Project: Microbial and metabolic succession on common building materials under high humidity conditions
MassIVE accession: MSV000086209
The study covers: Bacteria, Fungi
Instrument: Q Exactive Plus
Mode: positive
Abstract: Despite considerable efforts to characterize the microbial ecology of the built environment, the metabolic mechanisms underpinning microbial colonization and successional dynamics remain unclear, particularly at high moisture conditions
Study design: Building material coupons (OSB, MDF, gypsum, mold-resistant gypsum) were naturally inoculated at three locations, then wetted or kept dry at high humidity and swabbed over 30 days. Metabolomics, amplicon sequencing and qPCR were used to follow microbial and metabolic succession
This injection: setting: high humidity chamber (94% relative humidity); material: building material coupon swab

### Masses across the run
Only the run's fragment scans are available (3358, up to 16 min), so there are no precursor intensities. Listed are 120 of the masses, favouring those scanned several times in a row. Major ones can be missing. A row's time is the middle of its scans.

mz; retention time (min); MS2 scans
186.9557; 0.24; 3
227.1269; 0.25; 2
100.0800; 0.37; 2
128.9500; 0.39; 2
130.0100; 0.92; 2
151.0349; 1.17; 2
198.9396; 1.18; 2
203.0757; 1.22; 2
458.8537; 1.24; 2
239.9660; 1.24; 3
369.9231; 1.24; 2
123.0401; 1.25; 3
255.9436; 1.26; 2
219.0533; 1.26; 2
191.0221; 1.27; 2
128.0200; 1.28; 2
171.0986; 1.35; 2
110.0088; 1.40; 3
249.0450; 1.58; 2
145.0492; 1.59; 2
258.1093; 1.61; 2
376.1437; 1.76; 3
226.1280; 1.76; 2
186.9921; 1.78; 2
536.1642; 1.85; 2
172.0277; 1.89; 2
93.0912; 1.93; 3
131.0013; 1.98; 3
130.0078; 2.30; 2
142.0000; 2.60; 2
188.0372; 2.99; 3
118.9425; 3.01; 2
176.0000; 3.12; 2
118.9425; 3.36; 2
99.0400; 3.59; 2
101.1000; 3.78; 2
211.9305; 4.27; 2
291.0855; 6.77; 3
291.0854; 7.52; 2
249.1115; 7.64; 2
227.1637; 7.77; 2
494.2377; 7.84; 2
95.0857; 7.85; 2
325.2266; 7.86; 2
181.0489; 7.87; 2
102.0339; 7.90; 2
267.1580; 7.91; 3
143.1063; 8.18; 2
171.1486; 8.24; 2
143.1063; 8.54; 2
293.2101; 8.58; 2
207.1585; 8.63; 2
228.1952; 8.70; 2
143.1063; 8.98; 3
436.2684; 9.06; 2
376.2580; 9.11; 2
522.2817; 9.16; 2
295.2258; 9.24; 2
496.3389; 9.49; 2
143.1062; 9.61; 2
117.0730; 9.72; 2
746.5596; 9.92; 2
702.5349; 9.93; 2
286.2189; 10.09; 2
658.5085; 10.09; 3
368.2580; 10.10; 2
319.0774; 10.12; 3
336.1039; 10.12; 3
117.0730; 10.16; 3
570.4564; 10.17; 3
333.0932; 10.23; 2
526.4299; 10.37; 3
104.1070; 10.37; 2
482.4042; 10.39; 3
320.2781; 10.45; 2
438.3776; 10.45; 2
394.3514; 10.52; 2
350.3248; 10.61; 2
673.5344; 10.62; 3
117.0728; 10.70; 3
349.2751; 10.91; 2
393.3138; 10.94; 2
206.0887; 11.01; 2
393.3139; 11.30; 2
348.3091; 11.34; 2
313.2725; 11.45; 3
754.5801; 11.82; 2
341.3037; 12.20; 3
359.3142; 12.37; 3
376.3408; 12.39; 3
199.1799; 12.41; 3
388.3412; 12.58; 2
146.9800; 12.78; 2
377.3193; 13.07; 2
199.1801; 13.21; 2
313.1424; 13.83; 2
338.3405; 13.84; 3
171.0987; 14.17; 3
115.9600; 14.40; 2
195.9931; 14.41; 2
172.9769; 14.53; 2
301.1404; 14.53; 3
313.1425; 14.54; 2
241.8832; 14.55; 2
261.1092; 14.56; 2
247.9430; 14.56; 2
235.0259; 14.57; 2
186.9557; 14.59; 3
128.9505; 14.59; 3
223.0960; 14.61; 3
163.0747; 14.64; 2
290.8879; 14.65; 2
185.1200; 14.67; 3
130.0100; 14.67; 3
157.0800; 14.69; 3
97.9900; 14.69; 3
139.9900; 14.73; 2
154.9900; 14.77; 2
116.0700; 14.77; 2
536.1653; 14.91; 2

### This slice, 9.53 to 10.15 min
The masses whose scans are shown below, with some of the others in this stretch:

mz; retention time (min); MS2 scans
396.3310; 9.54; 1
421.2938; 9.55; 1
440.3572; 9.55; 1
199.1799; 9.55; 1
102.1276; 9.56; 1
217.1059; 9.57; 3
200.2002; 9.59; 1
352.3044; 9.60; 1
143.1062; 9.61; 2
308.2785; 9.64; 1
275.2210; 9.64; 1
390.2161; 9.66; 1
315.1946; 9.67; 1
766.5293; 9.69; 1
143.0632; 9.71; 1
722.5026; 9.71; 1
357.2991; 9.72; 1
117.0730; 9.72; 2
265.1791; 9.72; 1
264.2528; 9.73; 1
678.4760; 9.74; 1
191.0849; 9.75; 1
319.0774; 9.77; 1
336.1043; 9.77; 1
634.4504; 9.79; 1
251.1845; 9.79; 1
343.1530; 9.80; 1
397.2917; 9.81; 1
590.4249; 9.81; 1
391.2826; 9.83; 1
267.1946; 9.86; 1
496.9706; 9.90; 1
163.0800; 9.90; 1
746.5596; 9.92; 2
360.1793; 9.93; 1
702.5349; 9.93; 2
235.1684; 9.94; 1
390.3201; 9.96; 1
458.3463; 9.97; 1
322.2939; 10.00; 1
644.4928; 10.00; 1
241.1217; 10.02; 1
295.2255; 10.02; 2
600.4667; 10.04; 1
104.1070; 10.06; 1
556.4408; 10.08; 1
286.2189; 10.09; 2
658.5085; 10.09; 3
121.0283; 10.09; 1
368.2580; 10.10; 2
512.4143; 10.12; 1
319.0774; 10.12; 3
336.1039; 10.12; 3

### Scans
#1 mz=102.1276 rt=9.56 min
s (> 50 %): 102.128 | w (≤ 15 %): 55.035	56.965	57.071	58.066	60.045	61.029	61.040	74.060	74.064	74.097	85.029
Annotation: Likely Triethylamine, CCN(CC)CC (C6H15N, [M+H]+).

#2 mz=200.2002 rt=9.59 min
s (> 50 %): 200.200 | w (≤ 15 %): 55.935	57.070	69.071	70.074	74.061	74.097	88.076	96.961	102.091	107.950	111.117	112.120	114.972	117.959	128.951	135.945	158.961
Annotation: Ion C12H26NO+, likely [M+H]+ of C12H25NO; structure open.

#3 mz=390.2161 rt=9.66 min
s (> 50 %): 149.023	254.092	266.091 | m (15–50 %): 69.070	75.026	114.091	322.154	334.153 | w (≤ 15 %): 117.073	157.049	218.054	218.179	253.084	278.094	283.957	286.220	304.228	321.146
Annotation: Ion C24H28N3O2+, likely [M+H]+ of C24H27N3O2; structure open. Confidence 0.97.
Ranked candidates for C24H27N3O2 [M+H]+:
  C=CC(C)(C)c1[nH]c2ccc(CC=C(C)C)cc2c1C=c1nc(O)c(=C)[nH]c1=O: 0.08
  C=CC(C)(C)c1[nH]c2c(CC=C(C)C)cccc2c1C=c1nc(O)c(=C)[nH]c1=O: 0.06
  C=CC(C)(C)c1[nH]c2cc(CC=C(C)C)ccc2c1C=c1nc(O)c(=C)nc1O: 0.06
  something else: 0.80
Annotated peaks:
  69.070 C5H9+
  114.091 C6H12NO+
  253.084 C14H11N3O2+•
  254.092 C14H12N3O2+
  266.091 C15H12N3O2+
  278.094 C16H12N3O2+
  322.154 C19H20N3O2+ loss of C5H8
  334.153 C20H20N3O2+ loss of C4H8

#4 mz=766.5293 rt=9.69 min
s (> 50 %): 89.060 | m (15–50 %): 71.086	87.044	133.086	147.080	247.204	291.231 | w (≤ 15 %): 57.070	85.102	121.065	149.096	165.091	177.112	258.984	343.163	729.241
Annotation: [M+NH4]+ of C39H72O13; a weak lead is CCCCCCCCCc1ccc(OCCOCCOCCOCCOCCOCCOCCOCCOCCOCCOCCOCCO)cc1 or something close to it. Confidence 0.53. Class: Phenol ethers.
Ranked candidates for C39H72O13 [M+NH4]+:
  CCCCCCCCCc1ccc(OCCOCCOCCOCCOCCOCCOCCOCCOCCOCCOCCOCCO)cc1: 0.34
  CCCCCCC(C)(C)c1ccc(OCCOCCOCCOCCOCCOCCOCCOCCOCCOCCOCCOCCO)cc1: 0.10
  CCC(C)CCC(CC)c1ccc(OCCOCCOCCOCCOCCOCCOCCOCCOCCOCCOCCOCCO)cc1: 0.06
  CCCCC(CCCC)c1ccc(OCCOCCOCCOCCOCCOCCOCCOCCOCCOCCOCCOCCO)cc1: 0.03
  something else: 0.47
Annotated peaks:
  71.086 C5H11+
  85.102 C6H13+
  87.044 C4H7O2+
  89.060 C4H9O2+
  121.065 C8H9O+
  133.086 C6H13O3+
  147.080 C10H11O+
  149.096 C10H13O+
  165.091 C10H13O2+
  177.112 C8H17O4+
  247.204 C17H27O+
  291.231 C19H31O2+

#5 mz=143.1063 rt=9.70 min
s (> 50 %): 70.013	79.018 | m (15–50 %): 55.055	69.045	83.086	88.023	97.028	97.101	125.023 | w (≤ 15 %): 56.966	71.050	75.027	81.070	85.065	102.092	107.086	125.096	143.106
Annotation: Ion C8H15O2+, likely [M+H]+ of C8H14O2; structure open. Much of the strong signal is not assigned to this ion.

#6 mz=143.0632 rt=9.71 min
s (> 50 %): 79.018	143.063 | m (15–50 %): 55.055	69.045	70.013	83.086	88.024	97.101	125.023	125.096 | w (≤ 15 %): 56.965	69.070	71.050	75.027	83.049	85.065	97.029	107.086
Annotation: Best ion formula, uncertain: C6H11N2S+. This spectrum alone may not be enough to confirm it. Much of the strong signal is not assigned to this ion.

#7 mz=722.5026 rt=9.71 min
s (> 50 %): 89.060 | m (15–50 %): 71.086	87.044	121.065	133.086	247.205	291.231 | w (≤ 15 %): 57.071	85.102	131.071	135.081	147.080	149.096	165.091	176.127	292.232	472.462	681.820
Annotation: [M+NH4]+ of C37H68O12; a weak lead is CCCCCCCCCc1ccc(OCCOCCOCCOCCOCCOCCOCCOCCOCCOCCOCCO)cc1 or something close to it. Confidence 0.53. Class: Phenol ethers.
Ranked candidates for C37H68O12 [M+NH4]+:
  CCCCCCCCCc1ccc(OCCOCCOCCOCCOCCOCCOCCOCCOCCOCCOCCO)cc1: 0.37
  CCCCCCC(C)(C)c1ccc(OCCOCCOCCOCCOCCOCCOCCOCCOCCOCCOCCO)cc1: 0.11
  CCC(C)CCC(CC)c1ccc(OCCOCCOCCOCCOCCOCCOCCOCCOCCOCCOCCO)cc1: 0.06
  something else: 0.46
Annotated peaks:
  57.071 C4H9+
  71.086 C5H11+
  85.102 C6H13+
  87.044 C4H7O2+
  89.060 C4H9O2+
  121.065 C8H9O+
  133.086 C6H13O3+
  147.080 C10H11O+
  149.096 C10H13O+
  165.091 C10H13O2+
  247.205 C17H27O+
  291.231 C19H31O2+

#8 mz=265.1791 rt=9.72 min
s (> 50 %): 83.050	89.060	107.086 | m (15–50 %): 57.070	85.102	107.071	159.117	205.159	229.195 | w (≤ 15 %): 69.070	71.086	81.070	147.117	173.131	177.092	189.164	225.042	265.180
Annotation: The ion is C16H25O3+. Possibly formed in the source. Confidence 1.00.
Annotated peaks:
  57.070 C4H9+
  69.070 C5H9+
  71.086 C5H11+
  81.070 C6H9+
  83.050 C5H7O+
  85.102 C6H13+
  107.071 C4H11O3+
  107.086 C8H11+
  147.117 C11H15+
  159.117 C12H15+
  177.092 C11H13O2+ loss of C5H12O
  189.164 C14H21+ loss of C2H4O3
  205.159 C14H21O+ loss of C2H4O2
  265.180 C16H25O3+ (precursor)

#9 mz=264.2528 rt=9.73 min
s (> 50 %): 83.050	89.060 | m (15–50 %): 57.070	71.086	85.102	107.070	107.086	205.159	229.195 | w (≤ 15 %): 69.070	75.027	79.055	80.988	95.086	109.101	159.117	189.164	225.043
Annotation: Best ion formula, uncertain: C14H34NO3+. Confidence 0.80.
Ranked candidates for C14H30O3 [M+NH4]+:
  2-(2-decoxyethoxy)ethanol, CCCCCCCCCCOCCOCCO: 0.13
  something else: 0.87
Annotated peaks:
  57.070 C4H9+
  69.070 C5H9+
  71.086 C5H11+
  83.050 C5H7O+
  85.102 C6H13+
  95.086 C7H11+
  107.070 C4H11O3+
  107.086 C8H11+
  109.101 C8H13+

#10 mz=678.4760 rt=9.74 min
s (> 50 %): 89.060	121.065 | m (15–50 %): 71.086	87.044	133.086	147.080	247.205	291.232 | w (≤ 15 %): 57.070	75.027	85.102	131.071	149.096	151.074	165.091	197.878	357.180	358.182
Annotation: Ion C35H68NO11+, likely [M+NH4]+ of C35H64O11; structure open. Confidence 0.97. Class: Phenol ethers.
Ranked candidates for C35H64O11 [M+NH4]+:
  CCCCCCCCCc1ccc(OCCOCCOCCOCCOCCOCCOCCOCCOCCOCCO)cc1: 0.29
  CCCCCCC(C)(C)c1ccc(OCCOCCOCCOCCOCCOCCOCCOCCOCCOCCO)cc1: 0.14
  CC(C)C(C)CC(C)(C)c1ccc(OCCOCCOCCOCCOCCOCCOCCOCCOCCOCCO)cc1: 0.06
  CC(C)CCCCCCc1ccc(OCCOCCOCCOCCOCCOCCOCCOCCOCCOCCO)cc1: 0.03
  something else: 0.48
Annotated peaks:
  57.070 C4H9+
  71.086 C5H11+
  85.102 C6H13+
  87.044 C4H7O2+
  89.060 C4H9O2+
  121.065 C8H9O+
  133.086 C6H13O3+
  147.080 C10H11O+
  149.096 C10H13O+
  165.091 C10H13O2+
  247.205 C17H27O+
  291.232 C19H31O2+

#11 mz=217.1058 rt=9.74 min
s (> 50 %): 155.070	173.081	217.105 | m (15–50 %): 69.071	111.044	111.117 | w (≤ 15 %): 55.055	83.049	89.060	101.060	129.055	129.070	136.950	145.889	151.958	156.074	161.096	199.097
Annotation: Candidate ion formulas, none certain: C10H17O5+ 0.67. The first would be C10H16O5 as [M+H]+. Under C10H17O5+: peaks explained: 199.097 C10H15O4+, 173.081 C8H13O4+, 155.070 C8H11O3+, 129.055 C6H9O3+, 111.117 C8H15+, 111.044 C6H7O2+, 101.060 C5H9O2+, 89.060 C4H9O2+, 83.049 C5H7O+, 69.071 C5H9+.

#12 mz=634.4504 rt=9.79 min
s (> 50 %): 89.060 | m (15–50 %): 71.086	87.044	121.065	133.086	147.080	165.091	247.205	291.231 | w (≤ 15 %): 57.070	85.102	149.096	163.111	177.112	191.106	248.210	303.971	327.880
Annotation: Level 2: Nonoxynol-9 | C33H60O10 | [M+NH4]+ | CCCCCCCCCc1ccc(OCCOCCOCCOCCOCCOCCOCCOCCOCCO)cc1. Belongs to Benzenoids > Phenol ethers.
Annotated peaks:
  57.070 C4H9+ (*CCCC)
  71.086 C5H11+ (*CCCCC)
  85.102 C6H13+ (*CCCCCC)
  87.044 C4H7O2+
  89.060 C4H9O2+ (*CCOCCO)
  121.065 C8H9O+
  133.086 C6H13O3+ (*CCOCCOCCO)
  147.080 C10H11O+
  149.096 C10H13O+
  163.111 C11H15O+
  165.091 C10H13O2+
  177.112 C8H17O4+ (*CCOCCOCCOCCO)
  191.106 C12H15O2+
  247.205 C17H27O+ (*CCOc1ccc(CCCCCCCCC)cc1)
  291.231 C19H31O2+ (*CCOCCOc1ccc(CCCCCCCCC)cc1)

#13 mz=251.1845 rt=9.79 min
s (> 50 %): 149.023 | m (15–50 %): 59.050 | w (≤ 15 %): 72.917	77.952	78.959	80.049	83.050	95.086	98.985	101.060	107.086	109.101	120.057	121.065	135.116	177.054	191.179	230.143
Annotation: Fragments with one fitting formula: 109.101 C8H13+, 107.086 C8H11+, 95.086 C7H11+, 59.050 C3H7O+.

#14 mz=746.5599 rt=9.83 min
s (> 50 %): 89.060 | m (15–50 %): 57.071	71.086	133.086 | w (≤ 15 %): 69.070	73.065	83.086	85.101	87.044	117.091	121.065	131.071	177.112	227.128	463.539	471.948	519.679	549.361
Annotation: Ion C37H80NO13+, likely [M+NH4]+ of C37H76O13; structure open. Confidence 0.96. Class: Organooxygen compounds.
Annotated peaks:
  57.071 C4H9+
  69.070 C5H9+
  71.086 C5H11+
  85.101 C6H13+
  87.044 C4H7O2+
  89.060 C4H9O2+
  117.091 C6H13O2+
  121.065 C8H9O+
  133.086 C6H13O3+
  177.112 C8H17O4+

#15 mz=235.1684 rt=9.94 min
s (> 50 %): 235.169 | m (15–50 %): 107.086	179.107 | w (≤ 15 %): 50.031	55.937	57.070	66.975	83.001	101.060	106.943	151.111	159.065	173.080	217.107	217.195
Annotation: Ion C15H23O2+, likely [M+H]+ of C15H22O2; structure open. Confidence 0.96. Class: Benzene and substituted derivatives.
Ranked candidates for C15H22O2 [M+H]+:
  3,5-Ditert-butyl-4-hydroxybenzaldehyde, CC(C)(C)c1cc(C=O)cc(C(C)(C)C)c1O: 0.30
  3,5-Di-tert-butylsalicylaldehyde, CC(C)(C)c1cc(C=O)c(O)c(C(C)(C)C)c1: 0.07
  something else: 0.63
Annotated peaks:
  57.070 C4H9+
  101.060 C5H9O2+
  107.086 C8H11+
  151.111 C10H15O+ loss of C5H8O
  179.107 C11H15O2+ loss of C4H8
  235.169 C15H23O2+ (precursor)

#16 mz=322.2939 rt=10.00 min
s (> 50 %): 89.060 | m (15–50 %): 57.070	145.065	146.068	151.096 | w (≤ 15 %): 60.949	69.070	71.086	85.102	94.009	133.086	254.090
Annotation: [M+NH4]+ of C17H36O4; a weak lead is 2-[2-(2-undecoxyethoxy)ethoxy]ethanol, CCCCCCCCCCCOCCOCCOCCO or something close to it. Confidence 0.69. Class: Organooxygen compounds.
Annotated peaks:
  57.070 C4H9+
  69.070 C5H9+
  71.086 C5H11+
  85.102 C6H13+
  151.096 C6H15O4+

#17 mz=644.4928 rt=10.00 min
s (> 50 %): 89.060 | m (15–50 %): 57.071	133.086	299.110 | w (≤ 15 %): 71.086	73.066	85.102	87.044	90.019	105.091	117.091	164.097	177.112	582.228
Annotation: [M+NH4]+ of C32H66O11; a weak lead is CCCCCCCCCCCCOCCOCCOCCOCCOCCOCCOCCOCCOCCOCCO or something close to it. Confidence 0.52. Class: Organooxygen compounds.
Annotated peaks:
  57.071 C4H9+
  71.086 C5H11+
  73.066 C4H9O+
  85.102 C6H13+
  87.044 C4H7O2+
  89.060 C4H9O2+
  133.086 C6H13O3+
  177.112 C8H17O4+

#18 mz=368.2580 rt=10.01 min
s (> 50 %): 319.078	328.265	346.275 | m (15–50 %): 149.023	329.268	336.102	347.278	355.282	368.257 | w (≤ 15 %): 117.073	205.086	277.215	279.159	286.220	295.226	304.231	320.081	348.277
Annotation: Best ion formula, uncertain: C24H34NO2+. This scan alone may not settle the call. Much of the strong signal is not assigned to this ion.

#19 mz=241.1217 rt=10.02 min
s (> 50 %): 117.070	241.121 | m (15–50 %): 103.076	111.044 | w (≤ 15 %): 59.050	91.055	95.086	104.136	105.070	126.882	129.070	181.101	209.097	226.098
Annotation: The ion is C16H17O2+. Confidence 1.00.
Annotated peaks:
  59.050 C3H7O+
  91.055 C7H7+
  95.086 C7H11+
  103.076 C5H11O2+
  105.070 C8H9+
  111.044 C6H7O2+
  117.070 C9H9+
  129.070 C10H9+
  181.101 C14H13+ loss of C2H4O2
  209.097 C15H13O+ loss of CH4O
  226.098 C15H14O2+•
  241.121 C16H17O2+ (precursor)

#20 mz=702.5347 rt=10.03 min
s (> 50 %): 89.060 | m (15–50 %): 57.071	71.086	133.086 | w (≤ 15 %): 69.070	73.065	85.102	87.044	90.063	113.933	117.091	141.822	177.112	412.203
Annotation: Ion C35H76NO12+, likely [M+NH4]+ of C35H72O12; structure open. Confidence 0.95.
Annotated peaks:
  57.071 C4H9+
  71.086 C5H11+
  85.102 C6H13+
  87.044 C4H7O2+
  89.060 C4H9O2+
  117.091 C6H13O2+
  133.086 C6H13O3+
  177.112 C8H17O4+

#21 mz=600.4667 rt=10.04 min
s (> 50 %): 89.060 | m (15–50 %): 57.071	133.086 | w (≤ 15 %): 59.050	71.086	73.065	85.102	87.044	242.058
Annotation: Putatively Polidocanol (C30H62O10, [M+NH4]+): CCCCCCCCCCCCOCCOCCOCCOCCOCCOCCOCCOCCOCCO Branching and double-bond position are not determined by this spectrum. Belongs to Organooxygen compounds.
Annotated peaks:
  57.071 C4H9+
  71.086 C5H11+
  73.065 C4H9O+
  85.102 C6H13+
  89.060 C4H9O2+
  133.086 C6H13O3+

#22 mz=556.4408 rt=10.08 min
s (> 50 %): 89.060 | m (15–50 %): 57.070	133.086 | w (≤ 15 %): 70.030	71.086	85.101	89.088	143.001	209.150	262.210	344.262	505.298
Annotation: Likely Octaethylene glycol monododecyl ether, CCCCCCCCCCCCOCCOCCOCCOCCOCCOCCOCCOCCO or a close isomer (C28H58O9, [M+NH4]+). Confidence 0.72. Class: Organooxygen compounds.
Annotated peaks:
  57.070 C4H9+
  71.086 C5H11+
  85.101 C6H13+
  89.060 C4H9O2+
  133.086 C6H13O3+

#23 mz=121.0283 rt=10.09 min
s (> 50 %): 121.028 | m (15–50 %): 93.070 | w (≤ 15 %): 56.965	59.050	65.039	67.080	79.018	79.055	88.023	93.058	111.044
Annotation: The ion is C7H5O2+. Possibly formed in the source.

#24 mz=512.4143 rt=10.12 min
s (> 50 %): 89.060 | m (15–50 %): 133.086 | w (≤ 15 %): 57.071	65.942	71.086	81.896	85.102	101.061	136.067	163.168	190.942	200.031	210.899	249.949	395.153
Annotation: Ion C26H58NO8+, likely [M+NH4]+ of C26H54O8; structure open. Confidence 0.91. Class: Organooxygen compounds.
Ranked candidates for C26H54O8 [M+NH4]+:
  Dodecylheptaglycol, CCCCCCCCCCCCOCCOCCOCCOCCOCCOCCOCCO: 0.53
  something else: 0.47
Annotated peaks:
  57.071 C4H9+
  71.086 C5H11+
  85.102 C6H13+
  89.060 C4H9O2+
  101.061 C5H9O2+
  133.086 C6H13O3+

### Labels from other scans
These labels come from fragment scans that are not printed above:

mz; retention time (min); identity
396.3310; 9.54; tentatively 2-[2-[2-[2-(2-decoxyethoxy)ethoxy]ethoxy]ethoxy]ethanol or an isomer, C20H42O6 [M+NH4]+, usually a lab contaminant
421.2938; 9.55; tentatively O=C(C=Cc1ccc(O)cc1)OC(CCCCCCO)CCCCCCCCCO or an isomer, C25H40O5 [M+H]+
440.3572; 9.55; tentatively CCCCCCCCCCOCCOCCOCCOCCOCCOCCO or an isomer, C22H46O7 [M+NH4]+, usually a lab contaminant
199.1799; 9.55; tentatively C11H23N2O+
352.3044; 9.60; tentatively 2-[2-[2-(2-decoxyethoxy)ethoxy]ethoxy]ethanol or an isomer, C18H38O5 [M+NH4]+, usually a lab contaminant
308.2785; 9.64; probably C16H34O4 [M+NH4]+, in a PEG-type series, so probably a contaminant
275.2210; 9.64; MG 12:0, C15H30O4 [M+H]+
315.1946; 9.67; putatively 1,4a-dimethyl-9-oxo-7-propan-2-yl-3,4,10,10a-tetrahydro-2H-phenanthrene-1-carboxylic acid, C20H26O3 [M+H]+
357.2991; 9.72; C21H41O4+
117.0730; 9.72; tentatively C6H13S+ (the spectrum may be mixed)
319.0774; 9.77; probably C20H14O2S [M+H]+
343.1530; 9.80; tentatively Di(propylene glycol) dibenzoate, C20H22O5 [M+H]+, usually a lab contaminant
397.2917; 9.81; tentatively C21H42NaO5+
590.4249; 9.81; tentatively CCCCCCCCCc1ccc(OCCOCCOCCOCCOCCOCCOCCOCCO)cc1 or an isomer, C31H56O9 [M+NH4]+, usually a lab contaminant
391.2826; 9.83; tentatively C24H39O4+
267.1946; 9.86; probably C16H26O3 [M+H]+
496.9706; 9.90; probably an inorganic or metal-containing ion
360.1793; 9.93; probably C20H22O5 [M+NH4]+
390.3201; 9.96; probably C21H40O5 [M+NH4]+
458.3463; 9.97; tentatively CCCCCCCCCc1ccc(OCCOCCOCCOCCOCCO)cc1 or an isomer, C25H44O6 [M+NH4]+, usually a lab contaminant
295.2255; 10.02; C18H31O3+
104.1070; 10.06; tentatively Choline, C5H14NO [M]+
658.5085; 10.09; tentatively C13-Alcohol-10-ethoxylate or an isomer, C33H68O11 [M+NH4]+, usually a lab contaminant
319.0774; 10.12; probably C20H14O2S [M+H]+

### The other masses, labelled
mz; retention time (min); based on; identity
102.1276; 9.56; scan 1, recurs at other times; likely Triethylamine, C6H15N [M+H]+, usually a lab contaminant (perhaps background, or a peak's tail)
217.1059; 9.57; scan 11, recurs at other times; unknown (perhaps background, or a peak's tail)
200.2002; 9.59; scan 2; probably C12H25NO [M+H]+
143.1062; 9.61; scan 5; probably C8H14O2 [M+H]+ (the spectrum may be mixed)
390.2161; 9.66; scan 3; probably C24H27N3O2 [M+H]+
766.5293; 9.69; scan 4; tentatively CCCCCCCCCc1ccc(OCCOCCOCCOCCOCCOCCOCCOCCOCCOCCOCCOCCO)cc1 or an isomer, C39H72O13 [M+NH4]+, usually a lab contaminant
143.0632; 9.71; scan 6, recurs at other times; tentatively C6H11N2S+ (the spectrum may be mixed) (perhaps background, or a peak's tail)
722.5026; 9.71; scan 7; tentatively CCCCCCCCCc1ccc(OCCOCCOCCOCCOCCOCCOCCOCCOCCOCCOCCO)cc1 or an isomer, C37H68O12 [M+NH4]+, usually a lab contaminant
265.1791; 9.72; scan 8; C16H25O3+
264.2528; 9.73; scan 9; tentatively C14H34NO3+, in a PEG-type series, so probably a contaminant
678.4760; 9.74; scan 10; probably C35H64O11 [M+NH4]+
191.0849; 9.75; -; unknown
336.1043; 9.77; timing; probably [M+NH4]+ of the molecule that gives 319.0774 (C20H14O2S)
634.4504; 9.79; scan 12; putatively Nonoxynol-9, C33H60O10 [M+NH4]+, usually a lab contaminant
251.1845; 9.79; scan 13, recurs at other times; unknown (perhaps background, or a peak's tail)
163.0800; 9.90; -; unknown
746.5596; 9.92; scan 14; probably C37H76O13 [M+NH4]+
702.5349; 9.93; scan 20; probably C35H72O12 [M+NH4]+
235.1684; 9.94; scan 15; probably C15H22O2 [M+H]+
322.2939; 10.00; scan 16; tentatively 2-[2-(2-undecoxyethoxy)ethoxy]ethanol or an isomer, C17H36O4 [M+NH4]+, usually a lab contaminant
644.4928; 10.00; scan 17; tentatively CCCCCCCCCCCCOCCOCCOCCOCCOCCOCCOCCOCCOCCOCCO or an isomer, C32H66O11 [M+NH4]+, usually a lab contaminant
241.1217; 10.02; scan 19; C16H17O2+
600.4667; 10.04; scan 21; putatively Polidocanol or an isomer, C30H62O10 [M+NH4]+, usually a lab contaminant
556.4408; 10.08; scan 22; likely Octaethylene glycol monododecyl ether or an isomer, C28H58O9 [M+NH4]+, usually a lab contaminant
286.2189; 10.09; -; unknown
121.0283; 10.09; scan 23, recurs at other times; probably C7H5O2+ (perhaps background, or a peak's tail)
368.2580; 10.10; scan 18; tentatively C24H34NO2+ (the spectrum may be mixed)
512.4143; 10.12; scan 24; probably C26H54O8 [M+NH4]+, in a PEG-type series, so probably a contaminant
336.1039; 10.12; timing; probably [M+NH4]+ of the molecule that gives 319.0774 (C20H14O2S)

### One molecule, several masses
- At 9.77 min, 2 masses probably come from one molecule, C20H14O2S: 319.0774 [M+H]+ and 336.1043 [M+NH4]+.
- At 10.12 min, 2 masses probably come from one molecule, C20H14O2S: 319.0774 [M+H]+ and 336.1039 [M+NH4]+.